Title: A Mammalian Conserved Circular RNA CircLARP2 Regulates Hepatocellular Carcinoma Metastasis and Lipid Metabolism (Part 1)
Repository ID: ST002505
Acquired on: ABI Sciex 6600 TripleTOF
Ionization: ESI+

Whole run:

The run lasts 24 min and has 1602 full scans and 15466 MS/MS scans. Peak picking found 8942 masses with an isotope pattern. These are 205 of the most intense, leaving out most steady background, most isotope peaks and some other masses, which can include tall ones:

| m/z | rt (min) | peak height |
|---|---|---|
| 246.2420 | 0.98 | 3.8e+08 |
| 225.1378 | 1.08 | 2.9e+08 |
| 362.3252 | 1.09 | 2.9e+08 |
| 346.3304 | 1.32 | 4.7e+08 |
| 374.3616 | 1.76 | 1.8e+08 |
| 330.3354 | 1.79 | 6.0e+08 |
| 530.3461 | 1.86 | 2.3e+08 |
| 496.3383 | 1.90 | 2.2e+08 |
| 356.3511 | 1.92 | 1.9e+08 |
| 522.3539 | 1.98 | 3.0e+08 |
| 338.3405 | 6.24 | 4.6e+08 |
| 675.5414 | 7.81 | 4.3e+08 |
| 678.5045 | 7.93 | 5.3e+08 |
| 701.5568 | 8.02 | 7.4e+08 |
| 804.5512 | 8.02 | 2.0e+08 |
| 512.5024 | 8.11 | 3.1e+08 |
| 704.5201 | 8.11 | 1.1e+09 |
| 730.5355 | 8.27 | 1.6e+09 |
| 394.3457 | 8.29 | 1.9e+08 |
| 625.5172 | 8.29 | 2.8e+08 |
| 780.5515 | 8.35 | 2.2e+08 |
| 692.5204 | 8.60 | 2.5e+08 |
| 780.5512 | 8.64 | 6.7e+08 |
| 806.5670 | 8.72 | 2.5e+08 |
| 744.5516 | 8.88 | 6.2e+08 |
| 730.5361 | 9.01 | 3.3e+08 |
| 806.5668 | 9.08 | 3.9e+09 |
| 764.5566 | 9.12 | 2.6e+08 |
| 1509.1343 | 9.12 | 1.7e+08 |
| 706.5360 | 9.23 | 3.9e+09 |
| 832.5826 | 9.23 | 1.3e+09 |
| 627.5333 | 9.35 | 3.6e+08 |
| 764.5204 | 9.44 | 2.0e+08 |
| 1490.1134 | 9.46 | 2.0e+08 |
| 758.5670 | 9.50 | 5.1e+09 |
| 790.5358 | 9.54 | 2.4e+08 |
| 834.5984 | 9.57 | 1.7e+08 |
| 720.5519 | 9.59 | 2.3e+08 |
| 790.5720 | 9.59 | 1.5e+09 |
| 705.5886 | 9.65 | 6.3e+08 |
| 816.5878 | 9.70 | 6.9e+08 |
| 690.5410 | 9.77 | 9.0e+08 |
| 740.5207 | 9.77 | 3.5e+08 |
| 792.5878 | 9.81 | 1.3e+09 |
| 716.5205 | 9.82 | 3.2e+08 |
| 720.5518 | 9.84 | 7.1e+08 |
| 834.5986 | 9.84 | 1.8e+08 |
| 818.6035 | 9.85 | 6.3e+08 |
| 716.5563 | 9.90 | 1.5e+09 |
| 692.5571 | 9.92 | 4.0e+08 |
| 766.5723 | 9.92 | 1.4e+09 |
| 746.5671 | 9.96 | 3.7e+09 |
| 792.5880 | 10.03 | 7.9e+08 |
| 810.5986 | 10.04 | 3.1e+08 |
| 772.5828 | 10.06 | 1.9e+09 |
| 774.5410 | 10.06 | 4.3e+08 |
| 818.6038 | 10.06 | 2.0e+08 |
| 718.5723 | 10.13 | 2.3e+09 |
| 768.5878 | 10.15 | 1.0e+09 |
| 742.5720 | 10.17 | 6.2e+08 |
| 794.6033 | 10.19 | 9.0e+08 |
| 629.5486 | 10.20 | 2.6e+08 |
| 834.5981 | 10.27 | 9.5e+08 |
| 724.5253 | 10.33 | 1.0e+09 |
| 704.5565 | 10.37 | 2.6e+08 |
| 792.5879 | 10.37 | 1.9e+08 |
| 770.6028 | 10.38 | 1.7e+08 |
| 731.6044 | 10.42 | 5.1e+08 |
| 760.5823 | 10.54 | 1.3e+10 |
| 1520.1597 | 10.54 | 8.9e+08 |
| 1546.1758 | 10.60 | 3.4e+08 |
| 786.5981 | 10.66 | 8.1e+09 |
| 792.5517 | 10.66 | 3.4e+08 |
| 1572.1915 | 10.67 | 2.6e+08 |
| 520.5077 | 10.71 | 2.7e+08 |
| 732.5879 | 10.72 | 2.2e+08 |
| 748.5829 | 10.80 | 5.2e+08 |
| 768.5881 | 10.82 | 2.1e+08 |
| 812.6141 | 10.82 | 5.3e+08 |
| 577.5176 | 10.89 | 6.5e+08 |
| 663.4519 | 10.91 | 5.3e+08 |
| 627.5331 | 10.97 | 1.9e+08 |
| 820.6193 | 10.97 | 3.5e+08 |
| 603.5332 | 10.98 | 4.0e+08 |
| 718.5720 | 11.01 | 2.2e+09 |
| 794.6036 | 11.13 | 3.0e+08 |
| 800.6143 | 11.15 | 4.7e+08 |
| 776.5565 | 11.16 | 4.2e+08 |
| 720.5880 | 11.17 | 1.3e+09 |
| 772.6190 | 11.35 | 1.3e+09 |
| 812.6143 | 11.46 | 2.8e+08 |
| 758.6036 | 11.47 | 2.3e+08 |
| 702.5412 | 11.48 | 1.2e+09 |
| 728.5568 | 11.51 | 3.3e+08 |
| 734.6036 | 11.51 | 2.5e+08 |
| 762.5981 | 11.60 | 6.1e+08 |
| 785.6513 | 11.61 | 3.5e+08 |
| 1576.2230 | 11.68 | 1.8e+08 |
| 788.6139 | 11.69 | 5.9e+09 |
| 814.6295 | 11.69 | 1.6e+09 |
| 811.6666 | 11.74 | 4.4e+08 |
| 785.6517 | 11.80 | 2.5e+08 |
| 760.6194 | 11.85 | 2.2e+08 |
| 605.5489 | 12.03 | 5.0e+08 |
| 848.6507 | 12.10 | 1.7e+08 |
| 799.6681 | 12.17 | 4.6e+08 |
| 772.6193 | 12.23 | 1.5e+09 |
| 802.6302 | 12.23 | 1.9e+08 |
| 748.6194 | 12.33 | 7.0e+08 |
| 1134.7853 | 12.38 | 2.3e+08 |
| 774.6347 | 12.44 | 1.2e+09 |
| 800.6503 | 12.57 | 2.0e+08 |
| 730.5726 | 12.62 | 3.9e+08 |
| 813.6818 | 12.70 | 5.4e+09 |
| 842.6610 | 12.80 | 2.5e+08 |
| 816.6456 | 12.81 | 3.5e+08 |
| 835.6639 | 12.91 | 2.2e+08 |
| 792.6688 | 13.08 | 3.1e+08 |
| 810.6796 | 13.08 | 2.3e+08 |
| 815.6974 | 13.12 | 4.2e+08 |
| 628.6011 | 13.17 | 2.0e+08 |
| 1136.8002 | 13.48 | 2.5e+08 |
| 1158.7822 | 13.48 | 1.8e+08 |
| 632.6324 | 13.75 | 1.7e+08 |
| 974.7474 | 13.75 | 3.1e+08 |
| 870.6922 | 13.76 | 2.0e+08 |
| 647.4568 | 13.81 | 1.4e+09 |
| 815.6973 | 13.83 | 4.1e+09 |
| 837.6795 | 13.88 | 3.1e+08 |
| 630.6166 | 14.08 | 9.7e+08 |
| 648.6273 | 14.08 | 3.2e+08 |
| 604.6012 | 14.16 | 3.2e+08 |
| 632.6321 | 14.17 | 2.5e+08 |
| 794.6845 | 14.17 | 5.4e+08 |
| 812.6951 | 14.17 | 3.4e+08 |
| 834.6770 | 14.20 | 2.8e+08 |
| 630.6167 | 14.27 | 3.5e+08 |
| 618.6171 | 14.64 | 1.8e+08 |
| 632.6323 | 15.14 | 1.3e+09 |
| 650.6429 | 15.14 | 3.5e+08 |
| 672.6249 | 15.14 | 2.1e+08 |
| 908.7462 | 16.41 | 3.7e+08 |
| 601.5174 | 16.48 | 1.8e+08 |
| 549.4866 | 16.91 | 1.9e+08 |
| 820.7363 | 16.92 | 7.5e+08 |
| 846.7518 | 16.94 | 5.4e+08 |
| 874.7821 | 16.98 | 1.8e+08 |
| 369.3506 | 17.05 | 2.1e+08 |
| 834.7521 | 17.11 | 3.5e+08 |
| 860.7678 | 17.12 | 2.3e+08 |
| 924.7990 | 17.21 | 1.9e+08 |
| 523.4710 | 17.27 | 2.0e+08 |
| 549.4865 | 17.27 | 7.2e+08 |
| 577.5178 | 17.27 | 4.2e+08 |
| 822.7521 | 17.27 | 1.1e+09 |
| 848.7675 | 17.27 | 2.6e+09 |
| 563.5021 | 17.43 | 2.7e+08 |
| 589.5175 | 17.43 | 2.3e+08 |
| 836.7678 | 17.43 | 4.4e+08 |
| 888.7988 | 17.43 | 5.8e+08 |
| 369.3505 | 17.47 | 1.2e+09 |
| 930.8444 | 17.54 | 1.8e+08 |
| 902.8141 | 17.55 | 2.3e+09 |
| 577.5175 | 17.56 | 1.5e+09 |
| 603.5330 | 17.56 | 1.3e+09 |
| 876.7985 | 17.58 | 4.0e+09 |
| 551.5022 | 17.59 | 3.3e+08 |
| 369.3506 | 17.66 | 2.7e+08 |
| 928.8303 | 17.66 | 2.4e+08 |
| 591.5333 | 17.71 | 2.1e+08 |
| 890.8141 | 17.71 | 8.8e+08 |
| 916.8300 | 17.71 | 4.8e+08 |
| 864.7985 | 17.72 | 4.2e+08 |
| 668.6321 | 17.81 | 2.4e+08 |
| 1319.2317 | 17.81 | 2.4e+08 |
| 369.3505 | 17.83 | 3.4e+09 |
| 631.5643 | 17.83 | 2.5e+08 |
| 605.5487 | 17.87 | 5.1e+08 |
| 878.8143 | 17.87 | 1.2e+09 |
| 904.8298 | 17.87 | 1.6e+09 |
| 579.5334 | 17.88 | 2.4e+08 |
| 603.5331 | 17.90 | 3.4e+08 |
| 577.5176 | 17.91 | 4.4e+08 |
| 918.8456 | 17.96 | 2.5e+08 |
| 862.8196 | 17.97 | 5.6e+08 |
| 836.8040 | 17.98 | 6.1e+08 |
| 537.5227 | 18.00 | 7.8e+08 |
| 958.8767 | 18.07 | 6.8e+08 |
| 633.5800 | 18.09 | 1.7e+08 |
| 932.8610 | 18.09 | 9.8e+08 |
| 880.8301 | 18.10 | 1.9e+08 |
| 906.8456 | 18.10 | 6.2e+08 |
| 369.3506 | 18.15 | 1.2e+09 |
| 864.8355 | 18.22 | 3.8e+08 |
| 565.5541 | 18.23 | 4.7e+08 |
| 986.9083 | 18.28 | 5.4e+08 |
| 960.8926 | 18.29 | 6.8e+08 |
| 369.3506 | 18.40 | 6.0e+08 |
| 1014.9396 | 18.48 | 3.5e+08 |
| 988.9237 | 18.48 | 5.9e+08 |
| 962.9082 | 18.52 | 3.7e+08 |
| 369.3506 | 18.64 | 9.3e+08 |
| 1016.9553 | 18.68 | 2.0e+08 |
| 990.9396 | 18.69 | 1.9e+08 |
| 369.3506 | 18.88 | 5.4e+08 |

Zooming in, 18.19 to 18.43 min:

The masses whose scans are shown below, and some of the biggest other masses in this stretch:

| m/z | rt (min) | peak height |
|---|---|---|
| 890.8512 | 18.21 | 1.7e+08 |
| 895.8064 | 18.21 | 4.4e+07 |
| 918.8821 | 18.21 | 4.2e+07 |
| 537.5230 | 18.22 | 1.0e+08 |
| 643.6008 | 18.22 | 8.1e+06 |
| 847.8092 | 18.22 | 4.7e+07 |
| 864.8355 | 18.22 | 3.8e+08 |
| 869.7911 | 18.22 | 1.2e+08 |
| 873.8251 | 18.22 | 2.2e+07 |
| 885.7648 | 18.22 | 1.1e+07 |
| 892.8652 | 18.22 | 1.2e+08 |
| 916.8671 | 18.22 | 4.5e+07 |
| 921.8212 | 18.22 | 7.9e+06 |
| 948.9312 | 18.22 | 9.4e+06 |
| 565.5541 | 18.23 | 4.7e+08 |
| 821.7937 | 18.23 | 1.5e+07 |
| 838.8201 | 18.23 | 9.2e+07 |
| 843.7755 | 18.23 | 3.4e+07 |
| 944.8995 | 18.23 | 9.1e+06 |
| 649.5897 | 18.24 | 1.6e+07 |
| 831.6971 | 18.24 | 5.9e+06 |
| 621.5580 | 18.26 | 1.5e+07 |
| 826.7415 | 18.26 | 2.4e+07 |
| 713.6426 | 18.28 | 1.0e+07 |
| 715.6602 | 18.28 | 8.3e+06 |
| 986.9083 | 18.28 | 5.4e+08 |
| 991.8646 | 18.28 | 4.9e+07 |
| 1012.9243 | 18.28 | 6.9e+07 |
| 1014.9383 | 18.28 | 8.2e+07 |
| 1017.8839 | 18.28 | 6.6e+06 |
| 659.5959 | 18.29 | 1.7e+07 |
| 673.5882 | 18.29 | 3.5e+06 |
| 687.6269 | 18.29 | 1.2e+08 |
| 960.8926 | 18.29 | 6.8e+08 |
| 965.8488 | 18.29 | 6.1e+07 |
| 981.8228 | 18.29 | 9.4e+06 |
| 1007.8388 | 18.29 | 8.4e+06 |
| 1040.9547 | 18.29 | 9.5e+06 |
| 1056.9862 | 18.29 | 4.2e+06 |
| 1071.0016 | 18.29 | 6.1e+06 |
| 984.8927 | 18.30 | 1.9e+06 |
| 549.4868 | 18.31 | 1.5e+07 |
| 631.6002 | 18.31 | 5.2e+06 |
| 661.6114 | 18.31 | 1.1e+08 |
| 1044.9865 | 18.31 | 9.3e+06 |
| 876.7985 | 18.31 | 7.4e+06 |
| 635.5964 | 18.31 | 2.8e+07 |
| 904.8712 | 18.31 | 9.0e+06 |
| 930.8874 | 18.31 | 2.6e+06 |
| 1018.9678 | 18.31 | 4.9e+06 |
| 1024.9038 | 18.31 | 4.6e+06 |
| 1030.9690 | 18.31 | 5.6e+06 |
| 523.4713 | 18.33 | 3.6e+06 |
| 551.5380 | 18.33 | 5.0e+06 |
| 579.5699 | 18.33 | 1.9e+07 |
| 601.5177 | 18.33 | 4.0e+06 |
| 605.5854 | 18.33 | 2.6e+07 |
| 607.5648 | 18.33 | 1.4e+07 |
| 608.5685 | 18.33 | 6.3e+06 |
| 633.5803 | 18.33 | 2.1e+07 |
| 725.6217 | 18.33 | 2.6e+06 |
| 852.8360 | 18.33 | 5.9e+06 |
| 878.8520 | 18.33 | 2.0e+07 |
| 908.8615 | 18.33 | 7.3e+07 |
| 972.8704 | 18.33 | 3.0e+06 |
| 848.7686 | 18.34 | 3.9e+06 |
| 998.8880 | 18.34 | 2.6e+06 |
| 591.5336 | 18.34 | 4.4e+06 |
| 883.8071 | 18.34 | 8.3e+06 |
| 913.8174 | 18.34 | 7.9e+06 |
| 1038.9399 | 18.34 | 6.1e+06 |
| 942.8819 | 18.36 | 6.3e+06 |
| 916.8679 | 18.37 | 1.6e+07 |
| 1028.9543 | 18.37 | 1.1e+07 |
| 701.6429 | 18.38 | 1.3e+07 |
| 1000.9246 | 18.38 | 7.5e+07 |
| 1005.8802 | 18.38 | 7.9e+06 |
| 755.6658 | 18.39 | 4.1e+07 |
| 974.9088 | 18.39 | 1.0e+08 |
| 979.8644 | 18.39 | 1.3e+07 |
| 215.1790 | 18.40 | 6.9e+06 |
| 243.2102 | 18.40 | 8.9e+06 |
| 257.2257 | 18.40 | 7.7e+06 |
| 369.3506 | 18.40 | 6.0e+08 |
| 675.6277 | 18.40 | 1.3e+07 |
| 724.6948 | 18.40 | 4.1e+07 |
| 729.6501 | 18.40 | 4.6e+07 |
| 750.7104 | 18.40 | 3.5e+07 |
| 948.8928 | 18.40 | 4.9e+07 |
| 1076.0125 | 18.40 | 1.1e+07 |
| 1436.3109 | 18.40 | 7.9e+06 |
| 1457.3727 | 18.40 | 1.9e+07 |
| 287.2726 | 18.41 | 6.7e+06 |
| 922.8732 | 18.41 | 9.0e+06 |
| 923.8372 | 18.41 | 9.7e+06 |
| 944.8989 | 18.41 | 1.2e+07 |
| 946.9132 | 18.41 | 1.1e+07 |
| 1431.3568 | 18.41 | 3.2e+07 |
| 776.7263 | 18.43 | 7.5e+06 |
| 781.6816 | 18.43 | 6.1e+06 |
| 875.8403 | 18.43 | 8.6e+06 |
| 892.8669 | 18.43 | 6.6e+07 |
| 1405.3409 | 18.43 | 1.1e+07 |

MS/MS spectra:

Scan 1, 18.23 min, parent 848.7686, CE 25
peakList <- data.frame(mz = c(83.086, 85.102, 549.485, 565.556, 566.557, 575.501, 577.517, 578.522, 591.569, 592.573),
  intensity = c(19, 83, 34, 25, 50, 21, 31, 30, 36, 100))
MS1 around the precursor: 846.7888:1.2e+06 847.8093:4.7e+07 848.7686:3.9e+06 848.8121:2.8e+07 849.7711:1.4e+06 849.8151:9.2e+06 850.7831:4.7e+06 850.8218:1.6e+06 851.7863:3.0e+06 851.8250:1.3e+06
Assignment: Ion formula probably C53H102NO6+. The spectrum may be mixed.

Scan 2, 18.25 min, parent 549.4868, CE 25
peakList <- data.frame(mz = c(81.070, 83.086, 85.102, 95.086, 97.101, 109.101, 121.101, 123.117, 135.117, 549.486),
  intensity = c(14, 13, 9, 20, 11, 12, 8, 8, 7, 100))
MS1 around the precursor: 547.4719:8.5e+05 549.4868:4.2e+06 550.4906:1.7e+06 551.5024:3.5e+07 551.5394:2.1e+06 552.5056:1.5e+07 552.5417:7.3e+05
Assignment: Ion formula C35H65O4+; adduct and structure open. (p = 1.00). Likely class: Glycerolipids.
Annotated peaks:
  549.486 = C35H65O4+ (precursor)
  135.117 = C10H15+
  123.117 = C9H15+
  121.101 = C9H13+
  109.101 = C8H13+
  97.101 = C7H13+
  95.086 = C7H11+
  85.102 = C6H13+
  83.086 = C6H11+
  81.070 = C6H9+

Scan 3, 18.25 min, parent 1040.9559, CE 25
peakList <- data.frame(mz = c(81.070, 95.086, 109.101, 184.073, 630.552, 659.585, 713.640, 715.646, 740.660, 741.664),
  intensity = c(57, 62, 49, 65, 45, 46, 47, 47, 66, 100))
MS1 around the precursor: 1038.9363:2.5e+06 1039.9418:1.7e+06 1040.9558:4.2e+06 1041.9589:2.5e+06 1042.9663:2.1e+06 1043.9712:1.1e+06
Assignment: Small ions: 109.101 C8H13+, 95.086 C7H11+, 81.070 C6H9+.

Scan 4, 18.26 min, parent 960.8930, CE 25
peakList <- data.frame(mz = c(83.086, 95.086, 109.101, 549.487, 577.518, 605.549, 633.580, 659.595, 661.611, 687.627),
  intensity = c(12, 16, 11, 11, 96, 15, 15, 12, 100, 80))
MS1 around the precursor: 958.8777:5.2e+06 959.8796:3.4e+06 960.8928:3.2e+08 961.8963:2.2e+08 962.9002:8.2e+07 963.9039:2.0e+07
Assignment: [M+NH4]+ of TG 58:2, C61H114O6 (rule-based lipid annotation). Sum composition; the individual chains are not resolved.
Annotated peaks:
  687.627 = C45H83O4+
  661.611 = C43H81O4+
  659.595 = C43H79O4+
  633.580 = C41H77O4+
  605.549 = C39H73O4+
  577.518 = C37H69O4+
  549.487 = C35H65O4+
  109.101 = C8H13+
  95.086 = C7H11+
  83.086 = C6H11+

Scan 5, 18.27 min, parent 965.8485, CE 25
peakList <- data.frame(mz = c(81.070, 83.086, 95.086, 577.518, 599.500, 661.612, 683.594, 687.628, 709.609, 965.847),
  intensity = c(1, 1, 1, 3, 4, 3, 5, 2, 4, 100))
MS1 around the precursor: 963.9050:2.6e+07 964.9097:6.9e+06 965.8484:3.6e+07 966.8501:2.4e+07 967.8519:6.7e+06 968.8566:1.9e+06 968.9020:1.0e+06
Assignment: Elutes with scan 4, and together they fit one molecule, C61H114O6, as [M+NH4]+ there and [M+Na]+ here. That would make the ion C61H114NaO6+.
Annotated peaks:
  965.847 = C61H114NaO6+ (precursor)
  709.609 = C45H82NaO4+
  683.594 = C43H80NaO4+
  599.500 = C37H68NaO4+
  95.086 = C7H11+
  83.086 = C6H11+
  81.070 = C6H9+

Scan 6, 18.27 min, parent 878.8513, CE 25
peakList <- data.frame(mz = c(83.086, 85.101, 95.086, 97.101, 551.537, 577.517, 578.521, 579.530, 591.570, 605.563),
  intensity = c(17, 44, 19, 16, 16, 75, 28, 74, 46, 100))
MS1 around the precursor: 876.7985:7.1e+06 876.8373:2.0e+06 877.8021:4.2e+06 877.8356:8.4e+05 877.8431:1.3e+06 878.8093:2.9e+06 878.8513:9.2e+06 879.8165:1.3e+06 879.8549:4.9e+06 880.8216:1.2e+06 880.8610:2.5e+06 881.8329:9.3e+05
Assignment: Ion formula C56H112NO5+; adduct and structure open. A better scan would help confirm this.

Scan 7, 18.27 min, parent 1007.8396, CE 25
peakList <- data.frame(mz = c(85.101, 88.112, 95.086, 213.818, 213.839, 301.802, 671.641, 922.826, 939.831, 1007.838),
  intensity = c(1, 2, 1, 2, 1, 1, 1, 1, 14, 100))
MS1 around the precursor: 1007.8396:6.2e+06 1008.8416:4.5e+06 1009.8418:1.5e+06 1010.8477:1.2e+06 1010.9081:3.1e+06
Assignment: Ion formula C63H116KO6+; adduct and structure open. Another ion of the same compound would help confirm this.

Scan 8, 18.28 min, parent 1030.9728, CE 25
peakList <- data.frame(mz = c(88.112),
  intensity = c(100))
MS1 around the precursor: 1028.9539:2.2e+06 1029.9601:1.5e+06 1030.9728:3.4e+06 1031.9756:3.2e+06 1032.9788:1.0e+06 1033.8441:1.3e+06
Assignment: Ion formula probably C66H128NO6+. (p = 0.83)

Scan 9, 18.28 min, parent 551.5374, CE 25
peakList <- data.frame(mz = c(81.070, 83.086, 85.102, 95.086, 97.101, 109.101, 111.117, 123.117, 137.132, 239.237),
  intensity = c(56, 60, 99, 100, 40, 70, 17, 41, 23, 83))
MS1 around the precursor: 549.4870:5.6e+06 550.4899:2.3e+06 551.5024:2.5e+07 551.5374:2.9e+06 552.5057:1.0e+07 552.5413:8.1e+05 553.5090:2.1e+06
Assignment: Ion formula C36H71O3+; adduct and structure open. (p = 0.97).
Annotated peaks:
  239.237 = C16H31O+
  137.132 = C10H17+
  123.117 = C9H15+
  111.117 = C8H15+
  109.101 = C8H13+
  97.101 = C7H13+
  95.086 = C7H11+
  85.102 = C6H13+
  83.086 = C6H11+
  81.070 = C6H9+

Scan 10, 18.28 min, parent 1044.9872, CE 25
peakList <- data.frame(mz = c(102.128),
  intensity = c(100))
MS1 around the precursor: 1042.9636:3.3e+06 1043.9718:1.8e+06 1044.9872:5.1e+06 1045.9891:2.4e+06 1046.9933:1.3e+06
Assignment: Ion formula probably C67H130NO6+. (p = 0.82)

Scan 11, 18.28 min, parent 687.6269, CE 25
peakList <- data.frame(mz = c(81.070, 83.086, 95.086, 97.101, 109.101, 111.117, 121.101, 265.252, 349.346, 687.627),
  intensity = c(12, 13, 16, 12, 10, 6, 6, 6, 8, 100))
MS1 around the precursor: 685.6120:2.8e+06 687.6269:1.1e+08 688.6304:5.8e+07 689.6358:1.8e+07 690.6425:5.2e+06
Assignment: Comes out with scan 4, whose fragments include this mass, so it may be a piece broken off in the ion source. Going by this scan only: Ion formula C45H83O4+; adduct and structure open. (p = 0.99). Likely class: Glycerolipids.
Annotated peaks:
  687.627 = C45H83O4+ (precursor)
  349.346 = C24H45O+
  265.252 = C18H33O+
  121.101 = C9H13+
  111.117 = C8H15+
  109.101 = C8H13+
  97.101 = C7H13+
  95.086 = C7H11+
  83.086 = C6H11+
  81.070 = C6H9+

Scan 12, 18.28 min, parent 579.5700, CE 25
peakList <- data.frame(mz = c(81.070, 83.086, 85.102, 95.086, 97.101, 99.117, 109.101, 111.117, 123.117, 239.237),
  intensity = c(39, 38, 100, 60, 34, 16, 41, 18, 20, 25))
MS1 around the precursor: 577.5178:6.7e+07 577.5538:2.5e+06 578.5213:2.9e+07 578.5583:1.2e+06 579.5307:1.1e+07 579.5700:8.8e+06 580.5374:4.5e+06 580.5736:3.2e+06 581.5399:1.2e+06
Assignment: Formula candidates: C38H75O3+ 0.91. The first would be C38H74O3 as [M+H]+. Under C38H75O3+: peaks explained: 239.237 C16H31O+, 123.117 C9H15+, 111.117 C8H15+, 109.101 C8H13+, 99.117 C7H15+, 97.101 C7H13+, 95.086 C7H11+, 85.102 C6H13+, 83.086 C6H11+, 81.070 C6H9+. The spectrum may be mixed.

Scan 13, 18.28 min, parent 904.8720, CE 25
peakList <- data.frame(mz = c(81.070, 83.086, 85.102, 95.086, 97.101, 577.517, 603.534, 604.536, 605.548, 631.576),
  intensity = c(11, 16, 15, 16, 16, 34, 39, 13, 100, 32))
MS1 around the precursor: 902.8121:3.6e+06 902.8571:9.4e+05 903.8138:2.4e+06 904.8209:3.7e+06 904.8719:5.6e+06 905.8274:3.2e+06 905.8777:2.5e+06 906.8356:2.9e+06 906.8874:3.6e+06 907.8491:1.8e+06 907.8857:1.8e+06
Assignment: Small ions: 97.101 C7H13+, 95.086 C7H11+, 85.102 C6H13+, 83.086 C6H11+, 81.070 C6H9+.

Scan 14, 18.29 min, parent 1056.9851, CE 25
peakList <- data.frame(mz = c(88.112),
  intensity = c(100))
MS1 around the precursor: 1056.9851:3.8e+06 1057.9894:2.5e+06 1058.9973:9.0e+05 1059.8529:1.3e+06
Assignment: Ion formula probably C68H130NO6+. (p = 0.88) Likely class: Glycerolipids.

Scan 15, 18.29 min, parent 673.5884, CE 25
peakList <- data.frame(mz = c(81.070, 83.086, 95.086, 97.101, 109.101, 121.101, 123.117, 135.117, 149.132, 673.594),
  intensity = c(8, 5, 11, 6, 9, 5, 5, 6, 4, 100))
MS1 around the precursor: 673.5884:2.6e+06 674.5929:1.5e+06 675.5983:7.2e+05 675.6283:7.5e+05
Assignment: Formula candidates: C47H77O2+ 0.42. Small ions: 149.132 C11H17+, 135.117 C10H15+, 123.117 C9H15+, 121.101 C9H13+, 109.101 C8H13+, 97.101 C7H13+, 95.086 C7H11+, 83.086 C6H11+, 81.070 C6H9+.

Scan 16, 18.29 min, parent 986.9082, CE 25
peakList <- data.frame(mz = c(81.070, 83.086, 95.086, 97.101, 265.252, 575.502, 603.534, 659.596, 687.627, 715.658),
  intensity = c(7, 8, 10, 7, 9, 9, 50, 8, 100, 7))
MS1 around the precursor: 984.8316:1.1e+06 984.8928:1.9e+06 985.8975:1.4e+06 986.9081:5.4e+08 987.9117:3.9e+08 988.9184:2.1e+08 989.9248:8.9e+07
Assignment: Appears at about the same time as scan 7, and the two masses fit one molecule, C63H116O6, as [M+K]+ there and [M+NH4]+ here. Level 3: TG 60:3 | C63H116O6 | [M+NH4]+.
Annotated peaks:
  715.658 = C47H87O4+
  687.627 = C45H83O4+
  659.596 = C43H79O4+
  603.534 = C39H71O4+
  575.502 = C37H67O4+
  265.252 = C18H33O+
  97.101 = C7H13+
  95.086 = C7H11+
  83.086 = C6H11+
  81.070 = C6H9+

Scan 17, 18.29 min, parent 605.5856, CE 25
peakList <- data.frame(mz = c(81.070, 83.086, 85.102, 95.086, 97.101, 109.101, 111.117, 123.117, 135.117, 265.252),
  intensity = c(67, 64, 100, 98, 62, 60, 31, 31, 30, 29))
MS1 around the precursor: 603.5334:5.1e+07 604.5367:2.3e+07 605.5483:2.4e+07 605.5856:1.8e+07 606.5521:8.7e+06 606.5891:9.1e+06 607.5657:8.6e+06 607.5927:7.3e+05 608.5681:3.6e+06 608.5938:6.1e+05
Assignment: Formula candidates: C40H77O3+ 0.91. The first would be C40H76O3 as [M+H]+. Under C40H77O3+: peaks explained: 265.252 C18H33O+, 135.117 C10H15+, 123.117 C9H15+, 111.117 C8H15+, 109.101 C8H13+, 97.101 C7H13+, 95.086 C7H11+, 85.102 C6H13+, 83.086 C6H11+, 81.070 C6H9+. The spectrum may be mixed.

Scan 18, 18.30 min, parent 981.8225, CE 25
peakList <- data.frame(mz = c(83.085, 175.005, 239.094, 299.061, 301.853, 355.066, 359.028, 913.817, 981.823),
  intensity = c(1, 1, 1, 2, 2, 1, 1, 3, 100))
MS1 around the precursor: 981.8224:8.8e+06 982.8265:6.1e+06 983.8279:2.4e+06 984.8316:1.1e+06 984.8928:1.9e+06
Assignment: Elutes with scan 4, and the two masses fit one molecule, C61H114O6, as [M+NH4]+ there and [M+K]+ here. The ion is then C61H114KO6+.

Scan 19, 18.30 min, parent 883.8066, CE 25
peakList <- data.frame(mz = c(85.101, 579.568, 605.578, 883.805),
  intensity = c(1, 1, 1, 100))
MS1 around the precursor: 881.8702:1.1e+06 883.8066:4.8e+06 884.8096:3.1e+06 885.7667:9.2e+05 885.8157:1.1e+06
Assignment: Ion formula probably C56H108NaO5+. Another ion of the same compound would help confirm this.

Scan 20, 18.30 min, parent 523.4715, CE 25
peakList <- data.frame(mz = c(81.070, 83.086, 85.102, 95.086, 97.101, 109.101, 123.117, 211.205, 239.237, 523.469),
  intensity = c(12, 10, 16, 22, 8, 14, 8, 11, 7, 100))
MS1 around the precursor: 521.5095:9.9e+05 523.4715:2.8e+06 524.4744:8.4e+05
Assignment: Ion formula probably C33H63O4+. (p = 0.66).
Annotated peaks:
  523.469 = C33H63O4+ (precursor)
  239.237 = C16H31O+
  211.205 = C14H27O+
  123.117 = C9H15+
  109.101 = C8H13+
  97.101 = C7H13+
  95.086 = C7H11+
  85.102 = C6H13+
  83.086 = C6H11+
  81.070 = C6H9+

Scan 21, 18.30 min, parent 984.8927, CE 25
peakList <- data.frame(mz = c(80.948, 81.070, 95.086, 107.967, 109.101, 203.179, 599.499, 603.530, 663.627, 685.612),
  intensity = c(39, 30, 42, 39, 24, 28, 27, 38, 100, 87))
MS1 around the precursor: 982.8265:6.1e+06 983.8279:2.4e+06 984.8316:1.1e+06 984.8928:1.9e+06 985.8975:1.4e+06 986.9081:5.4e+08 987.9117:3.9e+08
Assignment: C63H118NO6+; most likely C63H114O6 as [M+NH4]+. No structure assigned. (p = 0.98). Likely class: Glycerolipids.
Annotated peaks:
  685.612 = C45H81O4+
  663.627 = C43H83O4+
  203.179 = C15H23+
  109.101 = C8H13+
  95.086 = C7H11+
  81.070 = C6H9+

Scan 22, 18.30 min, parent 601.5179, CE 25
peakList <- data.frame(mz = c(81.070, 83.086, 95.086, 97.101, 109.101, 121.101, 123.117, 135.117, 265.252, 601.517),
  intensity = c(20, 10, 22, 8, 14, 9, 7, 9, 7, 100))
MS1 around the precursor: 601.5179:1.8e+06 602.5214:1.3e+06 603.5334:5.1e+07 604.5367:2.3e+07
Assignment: C39H69O4+; most likely C39H70O5 as [M+H-H2O]+. No structure assigned. (p = 0.95). Likely class: Glycerolipids.
Annotated peaks:
  601.517 = C39H69O4+ (precursor)
  265.252 = C18H33O+
  135.117 = C10H15+
  123.117 = C9H15+
  121.101 = C9H13+
  109.101 = C8H13+
  97.101 = C7H13+
  95.086 = C7H11+
  83.086 = C6H11+
  81.070 = C6H9+

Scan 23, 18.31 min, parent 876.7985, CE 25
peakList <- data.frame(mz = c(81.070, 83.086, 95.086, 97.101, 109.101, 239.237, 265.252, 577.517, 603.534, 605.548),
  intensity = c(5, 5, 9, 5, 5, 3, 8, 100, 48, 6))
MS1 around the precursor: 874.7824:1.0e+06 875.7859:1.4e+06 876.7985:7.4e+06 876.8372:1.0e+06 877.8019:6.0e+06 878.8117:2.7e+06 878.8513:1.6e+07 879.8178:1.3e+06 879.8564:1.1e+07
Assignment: Lipid: TG 52:2 (C55H102O6, [M+NH4]+).
Annotated peaks:
  603.534 = C39H71O4+
  577.517 = C37H69O4+
  265.252 = C18H33O+
  109.101 = C8H13+
  97.101 = C7H13+
  95.086 = C7H11+
  83.086 = C6H11+
  81.070 = C6H9+

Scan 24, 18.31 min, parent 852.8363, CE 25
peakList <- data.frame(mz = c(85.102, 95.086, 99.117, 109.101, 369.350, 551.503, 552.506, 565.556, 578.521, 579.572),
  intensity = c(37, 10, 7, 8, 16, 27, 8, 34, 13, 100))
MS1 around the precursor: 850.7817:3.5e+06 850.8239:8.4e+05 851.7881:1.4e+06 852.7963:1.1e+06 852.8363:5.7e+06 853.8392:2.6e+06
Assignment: C54H110NO5+; most likely C54H106O5 as [M+NH4]+. No structure assigned. (p = 0.85).
Annotated peaks:
  579.572 = C38H75O3+
  565.556 = C37H73O3+
  109.101 = C8H13+
  99.117 = C7H15+
  95.086 = C7H11+
  85.102 = C6H13+

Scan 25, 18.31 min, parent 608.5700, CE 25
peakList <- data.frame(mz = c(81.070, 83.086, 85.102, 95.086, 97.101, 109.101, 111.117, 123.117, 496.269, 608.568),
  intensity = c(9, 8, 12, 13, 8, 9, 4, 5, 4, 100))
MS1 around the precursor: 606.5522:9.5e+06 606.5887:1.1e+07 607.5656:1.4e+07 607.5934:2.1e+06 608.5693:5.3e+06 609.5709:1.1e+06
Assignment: Ion formula probably C39H75O4+.

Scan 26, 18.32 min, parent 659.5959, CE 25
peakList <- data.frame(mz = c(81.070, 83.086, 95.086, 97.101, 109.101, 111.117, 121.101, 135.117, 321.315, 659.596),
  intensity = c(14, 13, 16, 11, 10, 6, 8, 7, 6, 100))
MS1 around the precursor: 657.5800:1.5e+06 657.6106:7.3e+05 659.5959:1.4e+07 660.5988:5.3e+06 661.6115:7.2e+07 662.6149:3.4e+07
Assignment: Comes out with scan 4, which has this ion among its fragments, so it may be a piece formed before the scan. Going by this scan only: Ion formula C43H79O4+; adduct and structure open. (p = 0.99). Likely class: Glycerolipids.
Annotated peaks:
  659.596 = C43H79O4+ (precursor)
  321.315 = C22H41O+
  135.117 = C10H15+
  121.101 = C9H13+
  111.117 = C8H15+
  109.101 = C8H13+
  97.101 = C7H13+
  95.086 = C7H11+
  83.086 = C6H11+
  81.070 = C6H9+

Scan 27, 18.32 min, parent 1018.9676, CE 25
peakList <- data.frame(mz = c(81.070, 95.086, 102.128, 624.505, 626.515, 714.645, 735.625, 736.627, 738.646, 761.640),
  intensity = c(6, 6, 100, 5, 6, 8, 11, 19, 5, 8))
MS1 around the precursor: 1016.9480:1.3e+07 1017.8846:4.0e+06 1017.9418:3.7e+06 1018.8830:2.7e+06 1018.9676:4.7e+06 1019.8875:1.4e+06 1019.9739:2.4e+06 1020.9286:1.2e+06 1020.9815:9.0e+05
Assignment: Small ions: 102.128 C6H16N+, 95.086 C7H11+, 81.070 C6H9+.

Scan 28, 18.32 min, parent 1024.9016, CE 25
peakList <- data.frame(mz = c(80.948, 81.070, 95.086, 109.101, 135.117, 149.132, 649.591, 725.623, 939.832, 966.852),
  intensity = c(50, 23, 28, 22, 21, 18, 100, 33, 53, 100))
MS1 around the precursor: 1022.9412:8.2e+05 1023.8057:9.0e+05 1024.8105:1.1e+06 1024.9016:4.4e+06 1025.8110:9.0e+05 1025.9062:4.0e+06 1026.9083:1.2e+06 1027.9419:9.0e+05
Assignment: Small ions: 149.132 C11H17+, 135.117 C10H15+, 109.101 C8H13+, 95.086 C7H11+, 81.070 C6H9+.

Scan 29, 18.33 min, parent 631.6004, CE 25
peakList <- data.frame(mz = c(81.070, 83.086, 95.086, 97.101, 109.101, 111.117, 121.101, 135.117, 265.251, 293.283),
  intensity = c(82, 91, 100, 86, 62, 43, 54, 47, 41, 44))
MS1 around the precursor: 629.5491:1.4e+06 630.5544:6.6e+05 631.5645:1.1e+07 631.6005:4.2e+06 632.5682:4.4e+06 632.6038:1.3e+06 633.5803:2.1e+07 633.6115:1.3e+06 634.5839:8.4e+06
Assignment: Formula candidates: C42H79O3+ 0.82. The first would be C42H78O3 as [M+H]+. Under C42H79O3+: peaks explained: 135.117 C10H15+, 121.101 C9H13+, 111.117 C8H15+, 109.101 C8H13+, 97.101 C7H13+, 95.086 C7H11+, 83.086 C6H11+, 81.070 C6H9+. The spectrum may be mixed.

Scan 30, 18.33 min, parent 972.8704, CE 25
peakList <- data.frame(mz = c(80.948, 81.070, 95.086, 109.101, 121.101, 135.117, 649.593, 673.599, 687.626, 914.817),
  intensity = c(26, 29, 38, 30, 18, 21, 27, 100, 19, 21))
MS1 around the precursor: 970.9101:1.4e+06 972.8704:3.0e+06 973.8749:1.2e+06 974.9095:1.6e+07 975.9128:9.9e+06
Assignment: Small ions: 135.117 C10H15+, 121.101 C9H13+, 109.101 C8H13+, 95.086 C7H11+, 81.070 C6H9+.

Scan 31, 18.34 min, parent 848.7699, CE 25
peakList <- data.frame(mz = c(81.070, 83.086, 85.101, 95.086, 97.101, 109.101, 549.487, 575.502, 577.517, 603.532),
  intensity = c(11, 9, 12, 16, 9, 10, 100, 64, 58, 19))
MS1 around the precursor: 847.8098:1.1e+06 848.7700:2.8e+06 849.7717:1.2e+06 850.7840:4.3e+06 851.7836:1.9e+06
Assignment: Level 3: TG 50:2 | C53H98O6 | [M+NH4]+. Only the total of carbons and double bonds is known.
Annotated peaks:
  577.517 = C37H69O4+
  549.487 = C35H65O4+
  109.101 = C8H13+
  97.101 = C7H13+
  95.086 = C7H11+
  85.101 = C6H13+
  83.086 = C6H11+
  81.070 = C6H9+

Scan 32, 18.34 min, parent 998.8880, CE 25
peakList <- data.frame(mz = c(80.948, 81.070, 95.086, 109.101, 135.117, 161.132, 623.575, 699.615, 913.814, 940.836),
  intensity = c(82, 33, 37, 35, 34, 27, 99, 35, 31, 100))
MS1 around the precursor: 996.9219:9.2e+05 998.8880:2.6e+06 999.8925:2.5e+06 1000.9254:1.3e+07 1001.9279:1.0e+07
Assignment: Small ions: 161.132 C12H17+, 135.117 C10H15+, 109.101 C8H13+, 95.086 C7H11+, 81.070 C6H9+.

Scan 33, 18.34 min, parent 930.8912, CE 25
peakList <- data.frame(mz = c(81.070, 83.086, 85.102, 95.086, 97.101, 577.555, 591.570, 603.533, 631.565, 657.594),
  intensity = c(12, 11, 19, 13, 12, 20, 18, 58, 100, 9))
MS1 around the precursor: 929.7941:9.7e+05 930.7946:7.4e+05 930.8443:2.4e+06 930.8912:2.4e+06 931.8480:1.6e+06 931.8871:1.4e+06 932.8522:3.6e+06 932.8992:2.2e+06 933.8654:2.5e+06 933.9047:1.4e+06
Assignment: Small ions: 97.101 C7H13+, 95.086 C7H11+, 85.102 C6H13+, 83.086 C6H11+, 81.070 C6H9+. The spectrum may be mixed.

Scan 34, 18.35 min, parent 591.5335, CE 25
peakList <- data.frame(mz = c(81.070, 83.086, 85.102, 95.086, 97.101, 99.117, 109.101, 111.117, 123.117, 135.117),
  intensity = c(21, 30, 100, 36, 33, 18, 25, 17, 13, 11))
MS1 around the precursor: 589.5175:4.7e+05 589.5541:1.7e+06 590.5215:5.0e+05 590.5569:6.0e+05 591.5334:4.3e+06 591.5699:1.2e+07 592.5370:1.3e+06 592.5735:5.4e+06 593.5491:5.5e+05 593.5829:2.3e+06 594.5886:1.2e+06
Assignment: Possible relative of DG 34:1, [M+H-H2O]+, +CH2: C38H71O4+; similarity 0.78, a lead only. Formula candidates: C38H71O4+ 0.91. Under C38H71O4+: assigned product ions: 135.117 C10H15+, 123.117 C9H15+, 111.117 C8H15+, 109.101 C8H13+, 99.117 C7H15+, 97.101 C7H13+, 95.086 C7H11+, 85.102 C6H13+, 83.086 C6H11+, 81.070 C6H9+. The spectrum may be mixed.

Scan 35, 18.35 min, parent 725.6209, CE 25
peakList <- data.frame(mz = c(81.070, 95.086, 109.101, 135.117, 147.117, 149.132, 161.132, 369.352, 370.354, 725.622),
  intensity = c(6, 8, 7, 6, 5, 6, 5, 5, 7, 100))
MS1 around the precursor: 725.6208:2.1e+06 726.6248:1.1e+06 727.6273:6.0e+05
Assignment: Small ions: 161.132 C12H17+, 149.132 C11H17+, 147.117 C11H15+, 135.117 C10H15+, 109.101 C8H13+, 95.086 C7H11+, 81.070 C6H9+.

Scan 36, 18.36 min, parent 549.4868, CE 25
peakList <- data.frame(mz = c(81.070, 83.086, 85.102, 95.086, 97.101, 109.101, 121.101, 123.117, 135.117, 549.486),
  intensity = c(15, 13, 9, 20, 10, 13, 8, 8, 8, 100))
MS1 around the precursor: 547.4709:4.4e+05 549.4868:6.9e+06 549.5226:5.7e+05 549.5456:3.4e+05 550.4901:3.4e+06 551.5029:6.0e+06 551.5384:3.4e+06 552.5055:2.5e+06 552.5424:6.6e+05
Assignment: C35H65O4+; most likely C35H66O5 as [M+H-H2O]+. No structure assigned. (p = 0.92). Likely class: Glycerolipids.
Annotated peaks:
  549.486 = C35H65O4+ (precursor)
  135.117 = C10H15+
  123.117 = C9H15+
  121.101 = C9H13+
  109.101 = C8H13+
  97.101 = C7H13+
  95.086 = C7H11+
  85.102 = C6H13+
  83.086 = C6H11+
  81.070 = C6H9+

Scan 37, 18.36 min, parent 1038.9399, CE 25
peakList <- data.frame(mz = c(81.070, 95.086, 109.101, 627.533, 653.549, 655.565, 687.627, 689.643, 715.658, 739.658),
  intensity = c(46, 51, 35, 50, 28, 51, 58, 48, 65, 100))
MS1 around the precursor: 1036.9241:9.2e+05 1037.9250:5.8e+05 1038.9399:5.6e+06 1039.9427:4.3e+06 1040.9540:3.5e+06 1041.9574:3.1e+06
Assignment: Ion formula probably C67H124NO6+. (p = 0.89). Likely class: Glycerolipids.
Annotated peaks:
  715.658 = C47H87O4+
  689.643 = C45H85O4+
  687.627 = C45H83O4+
  655.565 = C43H75O4+
  653.549 = C43H73O4+
  109.101 = C8H13+
  95.086 = C7H11+
  81.070 = C6H9+

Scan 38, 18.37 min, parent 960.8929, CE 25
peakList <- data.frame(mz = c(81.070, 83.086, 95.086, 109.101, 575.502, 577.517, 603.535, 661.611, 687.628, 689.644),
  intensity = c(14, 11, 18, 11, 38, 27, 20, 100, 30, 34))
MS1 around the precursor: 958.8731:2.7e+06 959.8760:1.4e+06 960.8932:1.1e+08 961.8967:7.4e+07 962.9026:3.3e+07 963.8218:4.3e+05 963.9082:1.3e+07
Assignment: Level 3: TG 58:2 | C61H114O6 | [M+NH4]+.
Annotated peaks:
  689.644 = C45H85O4+
  687.628 = C45H83O4+
  661.611 = C43H81O4+
  603.535 = C39H71O4+
  577.517 = C37H69O4+
  575.502 = C37H67O4+
  109.101 = C8H13+
  95.086 = C7H11+
  83.086 = C6H11+
  81.070 = C6H9+

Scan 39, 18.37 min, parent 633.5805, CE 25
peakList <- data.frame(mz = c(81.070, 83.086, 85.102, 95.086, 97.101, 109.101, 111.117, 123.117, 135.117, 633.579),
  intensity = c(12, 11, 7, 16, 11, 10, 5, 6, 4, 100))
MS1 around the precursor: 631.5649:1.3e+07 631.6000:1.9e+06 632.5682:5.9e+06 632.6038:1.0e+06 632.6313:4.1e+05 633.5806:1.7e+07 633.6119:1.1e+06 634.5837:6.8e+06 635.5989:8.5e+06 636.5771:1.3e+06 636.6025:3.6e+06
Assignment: Ion formula C41H77O4+; adduct and structure open. (p = 0.94). Likely class: Glycerolipids.
Annotated peaks:
  633.579 = C41H77O4+ (precursor)
  135.117 = C10H15+
  123.117 = C9H15+
  111.117 = C8H15+
  109.101 = C8H13+
  97.101 = C7H13+
  95.086 = C7H11+
  85.102 = C6H13+
  83.086 = C6H11+
  81.070 = C6H9+

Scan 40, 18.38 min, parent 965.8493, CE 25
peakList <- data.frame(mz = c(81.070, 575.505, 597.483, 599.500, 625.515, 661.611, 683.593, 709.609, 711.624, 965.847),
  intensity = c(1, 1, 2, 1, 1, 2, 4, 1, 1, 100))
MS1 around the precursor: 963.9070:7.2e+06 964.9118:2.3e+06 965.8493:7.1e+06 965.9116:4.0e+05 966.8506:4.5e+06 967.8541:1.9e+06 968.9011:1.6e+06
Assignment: Appears at about the same time as scan 4, and together they fit one molecule, C61H114O6, as [M+NH4]+ there and [M+Na]+ here. So this ion is probably C61H114NaO6+.
Annotated peaks:
  965.847 = C61H114NaO6+ (precursor)
  709.609 = C45H82NaO4+
  683.593 = C43H80NaO4+
  599.500 = C37H68NaO4+
  575.505 = C37H67O4+
  81.070 = C6H9+

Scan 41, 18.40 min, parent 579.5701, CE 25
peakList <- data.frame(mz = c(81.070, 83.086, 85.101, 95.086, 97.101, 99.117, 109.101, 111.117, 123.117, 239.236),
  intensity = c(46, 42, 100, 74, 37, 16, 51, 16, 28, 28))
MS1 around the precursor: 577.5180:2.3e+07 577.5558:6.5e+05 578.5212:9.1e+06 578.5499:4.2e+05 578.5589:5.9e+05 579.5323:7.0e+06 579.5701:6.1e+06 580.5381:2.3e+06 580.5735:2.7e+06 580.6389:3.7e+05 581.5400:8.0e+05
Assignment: Formula candidates: C38H75O3+ 0.90. The first would be C38H74O3 as [M+H]+. Under C38H75O3+: fragments: 239.236 C16H31O+, 123.117 C9H15+, 111.117 C8H15+, 109.101 C8H13+, 99.117 C7H15+, 97.101 C7H13+, 95.086 C7H11+, 85.101 C6H13+, 83.086 C6H11+, 81.070 C6H9+. The spectrum may be mixed.

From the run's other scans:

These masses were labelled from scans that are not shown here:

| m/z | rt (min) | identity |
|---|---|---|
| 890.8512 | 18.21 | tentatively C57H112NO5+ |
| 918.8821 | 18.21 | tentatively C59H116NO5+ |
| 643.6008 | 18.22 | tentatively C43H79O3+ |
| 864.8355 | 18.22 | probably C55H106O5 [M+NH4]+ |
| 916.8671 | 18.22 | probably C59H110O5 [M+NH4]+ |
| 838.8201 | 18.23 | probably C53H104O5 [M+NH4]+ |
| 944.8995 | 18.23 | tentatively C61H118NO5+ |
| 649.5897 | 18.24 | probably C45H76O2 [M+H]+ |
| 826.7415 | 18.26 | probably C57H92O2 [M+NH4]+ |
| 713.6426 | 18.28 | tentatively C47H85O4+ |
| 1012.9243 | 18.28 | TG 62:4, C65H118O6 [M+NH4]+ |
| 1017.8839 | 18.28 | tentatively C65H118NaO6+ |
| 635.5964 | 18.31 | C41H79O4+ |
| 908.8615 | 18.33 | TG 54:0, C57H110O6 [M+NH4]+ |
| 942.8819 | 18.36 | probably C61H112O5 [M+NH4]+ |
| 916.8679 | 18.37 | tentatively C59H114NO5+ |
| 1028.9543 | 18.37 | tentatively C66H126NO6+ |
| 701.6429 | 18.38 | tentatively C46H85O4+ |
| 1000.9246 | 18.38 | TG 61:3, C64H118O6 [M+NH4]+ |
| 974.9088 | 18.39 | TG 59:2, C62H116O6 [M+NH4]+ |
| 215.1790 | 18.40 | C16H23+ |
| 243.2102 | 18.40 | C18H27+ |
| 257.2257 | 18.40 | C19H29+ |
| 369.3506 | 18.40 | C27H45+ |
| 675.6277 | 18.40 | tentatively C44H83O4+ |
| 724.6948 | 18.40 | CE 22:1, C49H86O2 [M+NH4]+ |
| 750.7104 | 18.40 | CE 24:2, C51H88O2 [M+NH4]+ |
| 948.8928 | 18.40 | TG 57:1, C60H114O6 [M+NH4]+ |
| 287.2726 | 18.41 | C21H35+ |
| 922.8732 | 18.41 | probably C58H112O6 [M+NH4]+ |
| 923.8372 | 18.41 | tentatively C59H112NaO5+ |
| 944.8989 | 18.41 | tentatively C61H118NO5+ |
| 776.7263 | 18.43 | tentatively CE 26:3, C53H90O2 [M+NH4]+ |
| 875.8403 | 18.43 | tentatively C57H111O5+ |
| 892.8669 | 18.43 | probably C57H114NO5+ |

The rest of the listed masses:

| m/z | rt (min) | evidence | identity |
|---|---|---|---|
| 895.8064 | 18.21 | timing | probably [M+Na]+ of the molecule that gives 890.8512 (tentatively C57H108O5) |
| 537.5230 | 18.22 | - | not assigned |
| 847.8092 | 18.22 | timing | probably [M+H]+ of the molecule that gives 864.8355 (C55H106O5) |
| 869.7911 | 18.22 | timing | probably [M+Na]+ of the molecule that gives 864.8355 (C55H106O5) |
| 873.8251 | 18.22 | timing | probably [M+H]+ of the molecule that gives 890.8512 (tentatively C57H108O5) |
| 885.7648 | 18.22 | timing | probably [M+K]+ of the molecule that gives 864.8355 (C55H106O5) |
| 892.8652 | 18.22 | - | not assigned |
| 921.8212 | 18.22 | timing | probably [M+Na]+ of the molecule that gives 916.8671 (C59H110O5) |
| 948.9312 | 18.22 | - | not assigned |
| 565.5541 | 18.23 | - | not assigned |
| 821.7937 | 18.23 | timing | probably [M+H]+ of the molecule that gives 838.8201 (C53H104O5) |
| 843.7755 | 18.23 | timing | probably [M+Na]+ of the molecule that gives 838.8201 (C53H104O5) |
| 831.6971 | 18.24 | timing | probably [M+Na]+ of the molecule that gives 826.7415 (C57H92O2) |
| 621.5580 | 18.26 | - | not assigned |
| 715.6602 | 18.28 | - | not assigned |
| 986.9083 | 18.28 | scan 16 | TG 60:3, C63H116O6 [M+NH4]+ |
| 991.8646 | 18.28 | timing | probably [M+Na]+ of the molecule that gives 986.9083 (TG 60:3) |
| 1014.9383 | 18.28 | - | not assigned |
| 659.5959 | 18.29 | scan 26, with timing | C43H79O4+, probably an in-source fragment of the molecule that gives 960.8926 (TG 58:2) |
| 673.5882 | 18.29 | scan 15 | not assigned |
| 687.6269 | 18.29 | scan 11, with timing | C45H83O4+, probably an in-source fragment of the molecule that gives 960.8926 (TG 58:2) |
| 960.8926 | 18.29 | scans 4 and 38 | TG 58:2, C61H114O6 [M+NH4]+ |
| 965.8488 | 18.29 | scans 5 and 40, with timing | probably [M+Na]+ of the molecule that gives 960.8926 (TG 58:2) |
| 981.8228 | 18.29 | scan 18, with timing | probably [M+K]+ of the molecule that gives 960.8926 (TG 58:2) |
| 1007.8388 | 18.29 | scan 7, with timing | probably [M+K]+ of the molecule that gives 986.9083 (TG 60:3) |
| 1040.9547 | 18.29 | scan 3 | not assigned |
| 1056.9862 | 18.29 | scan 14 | tentatively C68H130NO6+ |
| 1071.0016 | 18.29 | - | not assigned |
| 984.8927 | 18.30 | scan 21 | probably C63H114O6 [M+NH4]+ |
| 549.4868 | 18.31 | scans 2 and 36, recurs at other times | probably C35H66O5 [M+H-H2O]+ (perhaps background, or a peak's tail) |
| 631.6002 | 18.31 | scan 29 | not assigned |
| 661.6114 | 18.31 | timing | probably an in-source fragment of the molecule that gives 960.8926 (TG 58:2) |
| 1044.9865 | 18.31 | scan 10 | tentatively C67H130NO6+ |
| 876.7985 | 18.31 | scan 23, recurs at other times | TG 52:2, C55H102O6 [M+NH4]+ (perhaps background, or a peak's tail) |
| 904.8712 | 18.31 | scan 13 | not assigned |
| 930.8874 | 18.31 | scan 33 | not assigned |
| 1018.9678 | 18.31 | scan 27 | not assigned |
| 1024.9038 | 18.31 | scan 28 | not assigned |
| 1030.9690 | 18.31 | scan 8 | tentatively C66H128NO6+ |
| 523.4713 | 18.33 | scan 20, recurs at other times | tentatively C33H63O4+ (perhaps background, or a peak's tail) |
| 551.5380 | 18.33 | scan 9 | C36H71O3+ |
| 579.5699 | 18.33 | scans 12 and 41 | not assigned |
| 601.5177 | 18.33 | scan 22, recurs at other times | probably C39H70O5 [M+H-H2O]+ (perhaps background, or a peak's tail) |
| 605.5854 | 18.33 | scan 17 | not assigned |
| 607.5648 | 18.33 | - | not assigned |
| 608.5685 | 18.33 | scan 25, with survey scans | probably an isotope peak of 607.5648 |
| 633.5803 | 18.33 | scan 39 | C41H77O4+ |
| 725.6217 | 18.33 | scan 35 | not assigned |
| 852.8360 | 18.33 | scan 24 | probably C54H106O5 [M+NH4]+ |
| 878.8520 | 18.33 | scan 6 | probably C56H112NO5+ |
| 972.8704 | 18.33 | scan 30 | not assigned |
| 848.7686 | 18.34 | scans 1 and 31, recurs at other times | TG 50:2, C53H98O6 [M+NH4]+ (perhaps background, or a peak's tail) |
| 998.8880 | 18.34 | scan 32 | not assigned |
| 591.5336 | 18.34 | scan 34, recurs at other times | not assigned (perhaps background, or a peak's tail) |
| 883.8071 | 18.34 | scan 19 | tentatively C56H108NaO5+ |
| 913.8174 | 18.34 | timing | probably [M+Na]+ of the molecule that gives 908.8615 (TG 54:0) |
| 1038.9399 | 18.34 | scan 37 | tentatively C67H124NO6+ |
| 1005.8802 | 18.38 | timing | probably [M+Na]+ of the molecule that gives 1000.9246 (TG 61:3) |
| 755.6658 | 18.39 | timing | probably [M+Na]+ of the molecule that gives 750.7104 (CE 24:2) |
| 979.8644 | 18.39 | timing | probably [M+Na]+ of the molecule that gives 974.9088 (TG 59:2) |
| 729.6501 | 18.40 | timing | probably [M+Na]+ of the molecule that gives 724.6948 (CE 22:1) |
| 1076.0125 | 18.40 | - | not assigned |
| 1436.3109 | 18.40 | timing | probably [2M+Na]+ of the molecule that gives 724.6948 (CE 22:1) |
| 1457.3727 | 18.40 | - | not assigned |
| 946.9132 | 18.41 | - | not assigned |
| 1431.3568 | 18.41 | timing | probably [2M+NH4]+ of the molecule that gives 724.6948 (CE 22:1) |
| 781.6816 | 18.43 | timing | probably [M+Na]+ of the molecule that gives 776.7263 (tentatively CE 26:3) |
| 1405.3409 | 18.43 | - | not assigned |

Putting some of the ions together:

- At 18.21 min, 3 masses probably come from one molecule, C57H108O5: 890.8512 [M+NH4]+, 873.8251 [M+H]+ and 895.8064 [M+Na]+.
- At 18.22 min, 4 masses probably come from one molecule, C55H106O5: 864.8355 [M+NH4]+, 847.8092 [M+H]+, 869.7911 [M+Na]+ and 885.7648 [M+K]+.
- At 18.22 min, 2 masses probably come from one molecule, C59H110O5: 916.8671 [M+NH4]+ and 921.8212 [M+Na]+.
- At 18.23 min, 3 masses probably come from one molecule, C53H104O5: 838.8201 [M+NH4]+, 821.7937 [M+H]+ and 843.7755 [M+Na]+.
- At 18.26 min, 2 masses probably come from one molecule, C57H92O2: 826.7415 [M+NH4]+ and 831.6971 [M+Na]+.
- At 18.28 min, 3 masses probably come from one molecule, TG 60:3 (C63H116O6): 986.9083 [M+NH4]+, 991.8646 [M+Na]+ and 1007.8388 [M+K]+.
- At 18.29 min, 6 masses probably come from one molecule, TG 58:2 (C61H114O6): 960.8926 [M+NH4]+, 965.8488 [M+Na]+, 981.8228 [M+K]+, 659.5959 fragment, 661.6114 fragment and 687.6269 fragment.
- At 18.33 min, 2 masses probably come from one molecule, TG 54:0 (C57H110O6): 908.8615 [M+NH4]+ and 913.8174 [M+Na]+.
- At 18.38 min, 2 masses probably come from one molecule, TG 61:3 (C64H118O6): 1000.9246 [M+NH4]+ and 1005.8802 [M+Na]+.
- At 18.39 min, 2 masses probably come from one molecule, TG 59:2 (C62H116O6): 974.9088 [M+NH4]+ and 979.8644 [M+Na]+.
- At 18.40 min, 4 masses probably come from one molecule, CE 22:1 (C49H86O2): 724.6948 [M+NH4]+, 729.6501 [M+Na]+, 1436.3109 [2M+Na]+ and 1431.3568 [2M+NH4]+.
- At 18.40 min, 2 masses probably come from one molecule, CE 24:2 (C51H88O2): 750.7104 [M+NH4]+ and 755.6658 [M+Na]+.
- At 18.43 min, 2 masses probably come from one molecule, tentatively CE 26:3 (C53H90O2): 776.7263 [M+NH4]+ and 781.6816 [M+Na]+.